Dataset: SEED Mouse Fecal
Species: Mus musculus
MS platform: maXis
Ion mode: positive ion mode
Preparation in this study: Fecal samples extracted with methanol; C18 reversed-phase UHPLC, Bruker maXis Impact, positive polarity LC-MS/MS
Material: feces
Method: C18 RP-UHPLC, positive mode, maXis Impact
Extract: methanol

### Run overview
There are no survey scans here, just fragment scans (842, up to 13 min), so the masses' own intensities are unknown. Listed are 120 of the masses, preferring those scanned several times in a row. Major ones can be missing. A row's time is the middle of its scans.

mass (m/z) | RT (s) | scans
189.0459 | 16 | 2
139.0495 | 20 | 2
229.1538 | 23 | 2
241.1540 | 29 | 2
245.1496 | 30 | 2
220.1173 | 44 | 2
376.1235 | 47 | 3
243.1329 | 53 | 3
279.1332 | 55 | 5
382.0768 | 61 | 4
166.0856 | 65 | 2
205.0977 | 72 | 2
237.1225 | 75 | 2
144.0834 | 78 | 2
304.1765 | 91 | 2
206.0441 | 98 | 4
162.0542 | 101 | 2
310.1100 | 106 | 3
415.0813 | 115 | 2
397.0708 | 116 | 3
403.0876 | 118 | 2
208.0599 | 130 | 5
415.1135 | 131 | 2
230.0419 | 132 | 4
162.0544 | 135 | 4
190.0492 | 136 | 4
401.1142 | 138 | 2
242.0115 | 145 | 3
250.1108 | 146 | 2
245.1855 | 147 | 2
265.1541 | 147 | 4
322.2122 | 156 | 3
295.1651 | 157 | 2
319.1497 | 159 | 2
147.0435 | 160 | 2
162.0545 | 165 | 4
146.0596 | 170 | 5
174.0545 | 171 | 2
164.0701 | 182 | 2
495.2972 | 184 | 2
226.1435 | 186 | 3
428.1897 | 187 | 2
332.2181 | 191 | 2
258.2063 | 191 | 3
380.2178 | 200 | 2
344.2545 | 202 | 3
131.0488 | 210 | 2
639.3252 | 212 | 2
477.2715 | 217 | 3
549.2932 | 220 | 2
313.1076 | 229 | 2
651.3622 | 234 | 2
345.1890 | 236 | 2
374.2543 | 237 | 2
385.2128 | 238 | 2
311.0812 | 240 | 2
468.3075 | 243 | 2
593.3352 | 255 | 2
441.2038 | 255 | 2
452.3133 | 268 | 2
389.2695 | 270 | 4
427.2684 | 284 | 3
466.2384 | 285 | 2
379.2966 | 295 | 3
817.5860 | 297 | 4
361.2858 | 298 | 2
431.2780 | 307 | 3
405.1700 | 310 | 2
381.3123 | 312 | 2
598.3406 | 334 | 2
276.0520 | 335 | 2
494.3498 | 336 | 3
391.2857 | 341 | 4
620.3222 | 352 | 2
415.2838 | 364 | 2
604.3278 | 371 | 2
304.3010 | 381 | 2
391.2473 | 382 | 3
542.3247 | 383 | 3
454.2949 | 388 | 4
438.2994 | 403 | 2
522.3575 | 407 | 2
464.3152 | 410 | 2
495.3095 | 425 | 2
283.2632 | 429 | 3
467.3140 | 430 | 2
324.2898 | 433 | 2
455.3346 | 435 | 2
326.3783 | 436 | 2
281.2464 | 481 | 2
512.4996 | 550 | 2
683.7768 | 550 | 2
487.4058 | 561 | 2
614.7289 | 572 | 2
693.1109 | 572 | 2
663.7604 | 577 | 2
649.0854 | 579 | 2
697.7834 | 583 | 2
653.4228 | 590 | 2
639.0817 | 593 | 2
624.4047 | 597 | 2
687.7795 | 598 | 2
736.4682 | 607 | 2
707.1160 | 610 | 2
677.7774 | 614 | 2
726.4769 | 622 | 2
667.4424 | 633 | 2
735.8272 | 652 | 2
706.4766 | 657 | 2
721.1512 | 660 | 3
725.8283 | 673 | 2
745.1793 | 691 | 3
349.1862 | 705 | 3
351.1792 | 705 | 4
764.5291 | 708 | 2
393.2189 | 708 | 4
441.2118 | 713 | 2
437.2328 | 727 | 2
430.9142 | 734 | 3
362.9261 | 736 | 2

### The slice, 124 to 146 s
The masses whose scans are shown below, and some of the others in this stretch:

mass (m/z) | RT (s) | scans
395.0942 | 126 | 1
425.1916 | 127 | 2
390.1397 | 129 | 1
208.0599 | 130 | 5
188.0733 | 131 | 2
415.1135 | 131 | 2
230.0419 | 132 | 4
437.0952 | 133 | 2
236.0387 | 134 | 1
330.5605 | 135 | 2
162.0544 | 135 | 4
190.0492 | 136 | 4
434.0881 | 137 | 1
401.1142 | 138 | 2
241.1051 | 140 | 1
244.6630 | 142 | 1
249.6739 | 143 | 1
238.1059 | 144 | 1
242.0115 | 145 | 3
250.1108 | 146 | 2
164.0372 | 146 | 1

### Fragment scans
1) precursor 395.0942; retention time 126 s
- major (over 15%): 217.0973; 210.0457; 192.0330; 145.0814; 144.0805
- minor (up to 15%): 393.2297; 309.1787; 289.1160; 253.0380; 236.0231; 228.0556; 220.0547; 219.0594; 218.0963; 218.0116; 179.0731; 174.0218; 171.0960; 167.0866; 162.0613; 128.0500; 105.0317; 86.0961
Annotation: Composition C16H20NaO10+; not identified further. Another ion of the same compound would help confirm this. Some main peaks are unassigned, so the spectrum may be mixed.

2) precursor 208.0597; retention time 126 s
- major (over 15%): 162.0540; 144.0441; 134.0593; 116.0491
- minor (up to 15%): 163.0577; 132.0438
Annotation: C10H10NO4+; most likely C10H9NO4 as [M+H]+. No structure assigned. (p = 1.00). Class: Indoles and derivatives.
Peak assignments:
116.0491: C8H6N+ loss of C2H4O4
132.0438: C8H6NO+ loss of C2H4O3
134.0593: C8H8NO+ loss of C2H2O3
144.0441: C9H6NO+ loss of CH2O2 + H2O
162.0540: C9H8NO2+ loss of CH2O2
Ranked candidates for C10H9NO4 [M+H]+:
2-(7-hydroxy-2-oxo-1,3-dihydroindol-3-yl)acetic acid, O=C(O)CC1C(=O)Nc2c(O)cccc21: 0.14
2-(6-hydroxy-2-oxo-1,3-dihydroindol-3-yl)acetic acid, O=C(O)CC1C(=O)Nc2cc(O)ccc21: 0.05
2-(5-hydroxy-2-oxo-1,3-dihydroindol-3-yl)acetic acid, O=C(O)CC1C(=O)Nc2ccc(O)cc21 (in silico): 0.03
not listed: 0.78

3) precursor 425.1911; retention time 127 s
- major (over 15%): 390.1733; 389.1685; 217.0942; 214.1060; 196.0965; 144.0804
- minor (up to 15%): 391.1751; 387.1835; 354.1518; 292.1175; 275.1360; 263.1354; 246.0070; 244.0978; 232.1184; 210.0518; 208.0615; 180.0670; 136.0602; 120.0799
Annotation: C20H29N2O8+; most likely C20H28N2O8 as [M+H]+. No structure assigned. (p = 0.92).
Peak assignments:
120.0799: C8H10N+
136.0602: C4H10NO4+
144.0804: C10H10N+
196.0965: C10H14NO3+
208.0615: C10H10NO4+
214.1060: C10H16NO4+
232.1184: C10H18NO5+ loss of C10H11NO3
244.0978: C14H14NO3+ loss of C6H15NO5
292.1175: C15H18NO5+ loss of C5H11NO3
354.1518: C17H24NO7+ loss of C3H5NO
389.1685: C20H25N2O6+ loss of 2 H2O
Ranked candidates for C20H28N2O8 [M+H]+:
O=C(O)C(Cc1ccccc1)NC(=O)C1CCCN1CC(=O)C(O)C(O)C(O)CO (in silico): 0.18
O=C(O)C(Cc1ccccc1)NC(=O)C1CCCN1CC1(O)OC(CO)C(O)C1O (in silico): 0.06
not listed: 0.76

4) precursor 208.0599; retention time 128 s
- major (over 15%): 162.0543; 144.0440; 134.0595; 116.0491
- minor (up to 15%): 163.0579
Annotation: Composition C10H10NO4+; not identified further. (p = 1.00). Class: Indoles and derivatives.
Peak assignments:
116.0491: C8H6N+ loss of C2H4O4
134.0595: C8H8NO+ loss of C2H2O3
144.0440: C9H6NO+ loss of CH2O2 + H2O
162.0543: C9H8NO2+ loss of CH2O2

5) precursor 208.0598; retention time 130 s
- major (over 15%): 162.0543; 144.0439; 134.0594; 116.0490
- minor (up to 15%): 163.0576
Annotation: Composition C10H10NO4+; not identified further. (p = 1.00).
Peak assignments:
116.0490: C8H6N+ loss of C2H4O4
134.0594: C8H8NO+ loss of C2H2O3
144.0439: C9H6NO+ loss of CH2O2 + H2O
162.0543: C9H8NO2+ loss of CH2O2

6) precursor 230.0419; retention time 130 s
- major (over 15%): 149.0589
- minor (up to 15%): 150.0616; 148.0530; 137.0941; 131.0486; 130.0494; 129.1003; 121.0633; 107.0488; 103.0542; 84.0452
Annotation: Elutes with scan 2, and together they fit one molecule, C10H9NO4, as [M+H]+ there and [M+Na]+ here. The ion is then C10H9NNaO4+.
Peak assignments:
84.0452: C4H6NO+ loss of C6H3NaO3
103.0542: C8H7+ loss of C2H2NNaO4
107.0488: C7H7O+ loss of C3H2NNaO3
121.0633: C8H9O+ loss of C2NNaO3
131.0486: C9H7O+ loss of CH2NNaO3
149.0589: C9H9O2+ loss of CNNaO2

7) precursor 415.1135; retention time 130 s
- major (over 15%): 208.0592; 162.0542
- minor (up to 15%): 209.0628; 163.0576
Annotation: Appears at about the same time as scan 2, and the two masses fit one molecule, C10H9NO4, as [M+H]+ there and [2M+H]+ here. So this ion is probably C20H19N2O8+.
Peak assignments:
162.0542: C9H8NO2+
208.0592: C10H10NO4+

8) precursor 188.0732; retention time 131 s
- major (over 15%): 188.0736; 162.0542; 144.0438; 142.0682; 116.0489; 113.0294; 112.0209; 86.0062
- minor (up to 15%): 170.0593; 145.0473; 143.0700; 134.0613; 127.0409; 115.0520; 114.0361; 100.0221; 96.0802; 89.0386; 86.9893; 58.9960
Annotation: C8H14NO2S+; most likely C8H13NO2S as [M+H]+. No structure assigned. (p = 0.86).
Peak assignments:
58.9960: C2H3S+ loss of C6H11NO2
86.0062: C3H4NS+ loss of C5H10O2
86.9893: C3H3OS+ loss of C5H11NO
89.0386: C7H5+
96.0802: C6H10N+ loss of C2H4O2S
100.0221: C4H6NS+ loss of C4H8O2
112.0209: C5H6NS+ loss of C3H8O2
114.0361: C5H8NS+ loss of C3H6O2
116.0489: C8H6N+
134.0613: C8H8NO+
142.0682: C7H12NS+ loss of CH2O2
188.0736: C8H14NO2S+ precursor
Ranked candidates for C8H13NO2S [M+H]+:
2-butan-2-yl-4,5-dihydro-1,3-thiazole-4-carboxylic acid, CCC(C)C1=NC(C(=O)O)CS1: 0.45
CCCCC1=NC(C(=O)O)CS1 (in silico): 0.05
CCC1(C)C=NC(C(=O)O)CS1 (in silico): 0.03
not listed: 0.47

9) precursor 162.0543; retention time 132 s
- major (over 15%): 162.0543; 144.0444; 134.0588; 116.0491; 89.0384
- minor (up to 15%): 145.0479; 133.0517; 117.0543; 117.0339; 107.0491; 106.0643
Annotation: Composition C9H8NO2+; not identified further. (p = 1.00).
Peak assignments:
89.0384: C7H5+ loss of C2H3NO2
106.0643: C7H8N+ loss of C2O2
107.0491: C7H7O+ loss of C2HNO
116.0491: C8H6N+ loss of CH2O2
117.0339: C8H5O+ loss of CH3NO
134.0588: C8H8NO+ loss of CO
144.0444: C9H6NO+ loss of H2O
162.0543: C9H8NO2+ precursor

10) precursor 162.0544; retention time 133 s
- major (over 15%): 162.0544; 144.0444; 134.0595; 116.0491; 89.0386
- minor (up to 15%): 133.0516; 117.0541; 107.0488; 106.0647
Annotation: Composition C9H8NO2+; not identified further. (p = 1.00).
Peak assignments:
89.0386: C7H5+ loss of C2H3NO2
106.0647: C7H8N+ loss of C2O2
107.0488: C7H7O+ loss of C2HNO
116.0491: C8H6N+ loss of CH2O2
134.0595: C8H8NO+ loss of CO
144.0444: C9H6NO+ loss of H2O
162.0544: C9H8NO2+ precursor

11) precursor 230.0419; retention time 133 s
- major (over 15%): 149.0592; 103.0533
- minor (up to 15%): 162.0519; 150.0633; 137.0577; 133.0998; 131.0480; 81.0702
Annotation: Comes out with scan 2, and together they fit one molecule, C10H9NO4, as [M+H]+ there and [M+Na]+ here. So this ion is probably C10H9NNaO4+.
Peak assignments:
103.0533: C8H7+ loss of C2H2NNaO4
149.0592: C9H9O2+ loss of CNNaO2

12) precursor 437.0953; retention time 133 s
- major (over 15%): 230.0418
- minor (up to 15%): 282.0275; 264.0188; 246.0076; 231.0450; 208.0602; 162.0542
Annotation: Elutes with scan 2, and together they fit one molecule, C10H9NO4, as [M+H]+ there and [2M+Na]+ here. That would make the ion C20H18N2NaO8+.
Peak assignments:
162.0542: C9H8NO2+
208.0602: C10H10NO4+
230.0418: C10H9NNaO4+

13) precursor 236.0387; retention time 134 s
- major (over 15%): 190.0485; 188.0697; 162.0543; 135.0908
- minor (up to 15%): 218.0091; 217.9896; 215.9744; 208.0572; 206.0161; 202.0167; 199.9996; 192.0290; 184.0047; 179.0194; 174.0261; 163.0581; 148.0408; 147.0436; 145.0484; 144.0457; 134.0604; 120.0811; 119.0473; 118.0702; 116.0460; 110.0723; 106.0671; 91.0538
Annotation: Ranked ion formulas (unconfirmed): C11H10NO3S+ 0.13. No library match.

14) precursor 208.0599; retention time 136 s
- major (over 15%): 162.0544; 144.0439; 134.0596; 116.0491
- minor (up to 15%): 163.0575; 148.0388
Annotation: Composition C10H10NO4+; not identified further. (p = 1.00). Class: Indoles and derivatives.
Peak assignments:
116.0491: C8H6N+ loss of C2H4O4
134.0596: C8H8NO+ loss of C2H2O3
144.0439: C9H6NO+ loss of CH2O2 + H2O
148.0388: C8H6NO2+ loss of C2H4O2
162.0544: C9H8NO2+ loss of CH2O2

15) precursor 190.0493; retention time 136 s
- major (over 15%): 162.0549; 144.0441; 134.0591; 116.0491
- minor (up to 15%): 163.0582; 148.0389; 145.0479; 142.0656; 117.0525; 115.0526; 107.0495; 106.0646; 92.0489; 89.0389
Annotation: Composition C10H8NO3+; not identified further. (p = 1.00).
Peak assignments:
89.0389: C7H5+ loss of C3H3NO3
92.0489: C6H6N+ loss of C4H2O3
106.0646: C7H8N+ loss of C3O3
107.0495: C7H7O+ loss of C3HNO2
116.0491: C8H6N+ loss of C2H2O3
134.0591: C8H8NO+ loss of C2O2
144.0441: C9H6NO+ loss of CH2O2
148.0389: C8H6NO2+ loss of C2H2O
162.0549: C9H8NO2+ loss of CO

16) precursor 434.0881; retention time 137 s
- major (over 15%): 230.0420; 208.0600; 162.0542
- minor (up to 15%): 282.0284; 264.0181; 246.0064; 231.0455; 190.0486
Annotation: Ranked ion formulas (unconfirmed): C15H20N3O10S+ 0.33. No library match.

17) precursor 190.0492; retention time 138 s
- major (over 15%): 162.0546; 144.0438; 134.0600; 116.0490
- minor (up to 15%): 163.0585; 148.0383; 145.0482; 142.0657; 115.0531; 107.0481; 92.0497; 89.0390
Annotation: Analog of 3-Cyano-7-hydroxycoumarin (N#Cc1cc2ccc(O)cc2oc1=O); mass difference +2.0157, +H2. 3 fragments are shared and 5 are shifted. So [M+H]+ of C10H7NO3. The formula is firmer than the structure.
Peak assignments:
89.0390: C7H5+ loss of C3H3NO3
107.0481: C7H7O+ loss of C3HNO2
116.0490: C8H6N+ loss of C2H2O3
134.0600: C8H8NO+ loss of C2O2
144.0438: C9H6NO+ loss of CH2O2
162.0546: C9H8NO2+ loss of CO

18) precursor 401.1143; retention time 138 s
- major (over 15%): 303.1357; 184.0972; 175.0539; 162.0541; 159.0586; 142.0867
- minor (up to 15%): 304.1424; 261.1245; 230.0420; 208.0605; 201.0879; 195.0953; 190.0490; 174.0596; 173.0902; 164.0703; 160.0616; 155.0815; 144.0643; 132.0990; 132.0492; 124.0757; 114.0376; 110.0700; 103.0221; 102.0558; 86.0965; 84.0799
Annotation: [M+H]+ of C13H25N2O8PS; best candidate, uncertain: S-acetylphosphopantotheine, CC(=O)SCCNC(=O)CCNC(=O)C(O)C(C)(C)COP(=O)(O)O. A better scan would help confirm this. (p = 0.55).
Peak assignments:
84.0799: C5H10N+
86.0965: C5H12N+
102.0558: C4H8NO2+
103.0221: C4H7OS+
114.0376: C5H8NS+
124.0757: C7H10NO+
142.0867: C7H12NO2+
144.0643: C6H10NO3+
155.0815: C7H11N2O2+
159.0586: C6H11N2OS+
162.0541: C9H8NO2+
164.0703: C9H10NO2+
175.0539: C6H11N2O2S+
184.0972: C9H14NO3+
208.0605: C10H10NO4+
230.0420: C5H13NO7P+ loss of C8H13NOS
303.1357: C13H23N2O4S+ loss of H3PO4
Ranked candidates for C13H25N2O8PS [M+H]+:
S-acetylphosphopantotheine, CC(=O)SCCNC(=O)CCNC(=O)C(O)C(C)(C)COP(=O)(O)O: 0.55
not listed: 0.45

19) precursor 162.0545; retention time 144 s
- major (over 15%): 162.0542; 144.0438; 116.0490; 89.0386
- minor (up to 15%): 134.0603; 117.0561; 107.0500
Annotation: Composition C9H8NO2+; not identified further. (p = 1.00).
Peak assignments:
89.0386: C7H5+ loss of C2H3NO2
107.0500: C7H7O+ loss of C2HNO
116.0490: C8H6N+ loss of CH2O2
134.0603: C8H8NO+ loss of CO
144.0438: C9H6NO+ loss of H2O
162.0542: C9H8NO2+ precursor

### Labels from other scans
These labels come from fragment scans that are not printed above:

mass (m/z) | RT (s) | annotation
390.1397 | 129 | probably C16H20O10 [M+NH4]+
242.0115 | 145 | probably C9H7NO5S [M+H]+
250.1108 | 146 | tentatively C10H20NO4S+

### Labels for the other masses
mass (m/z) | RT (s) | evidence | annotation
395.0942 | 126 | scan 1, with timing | probably [M+Na]+ of the molecule that gives 390.1397 (C16H20O10)
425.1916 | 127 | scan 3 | probably C20H28N2O8 [M+H]+
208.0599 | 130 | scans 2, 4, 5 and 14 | probably C10H9NO4 [M+H]+
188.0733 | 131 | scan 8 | probably C8H13NO2S [M+H]+
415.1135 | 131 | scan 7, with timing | probably [2M+H]+ of the molecule that gives 208.0599 (C10H9NO4)
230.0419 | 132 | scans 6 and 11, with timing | probably [M+Na]+ of the molecule that gives 208.0599 (C10H9NO4)
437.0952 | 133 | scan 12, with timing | probably [2M+Na]+ of the molecule that gives 208.0599 (C10H9NO4)
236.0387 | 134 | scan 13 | unknown
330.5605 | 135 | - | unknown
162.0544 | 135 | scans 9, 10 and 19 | C9H8NO2+
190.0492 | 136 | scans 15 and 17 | probably C10H7NO3 [M+H]+
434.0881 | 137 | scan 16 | unknown
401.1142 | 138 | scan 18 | tentatively S-acetylphosphopantotheine, C13H25N2O8PS [M+H]+
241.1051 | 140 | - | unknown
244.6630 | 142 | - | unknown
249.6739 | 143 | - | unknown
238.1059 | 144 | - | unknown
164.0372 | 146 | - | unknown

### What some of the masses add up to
- At 129 s, 2 masses probably come from one molecule, C16H20O10: 390.1397 [M+NH4]+ and 395.0942 [M+Na]+.
- At 130 s, 4 masses probably come from one molecule, C10H9NO4: 208.0599 [M+H]+, 230.0419 [M+Na]+, 415.1135 [2M+H]+ and 437.0952 [2M+Na]+.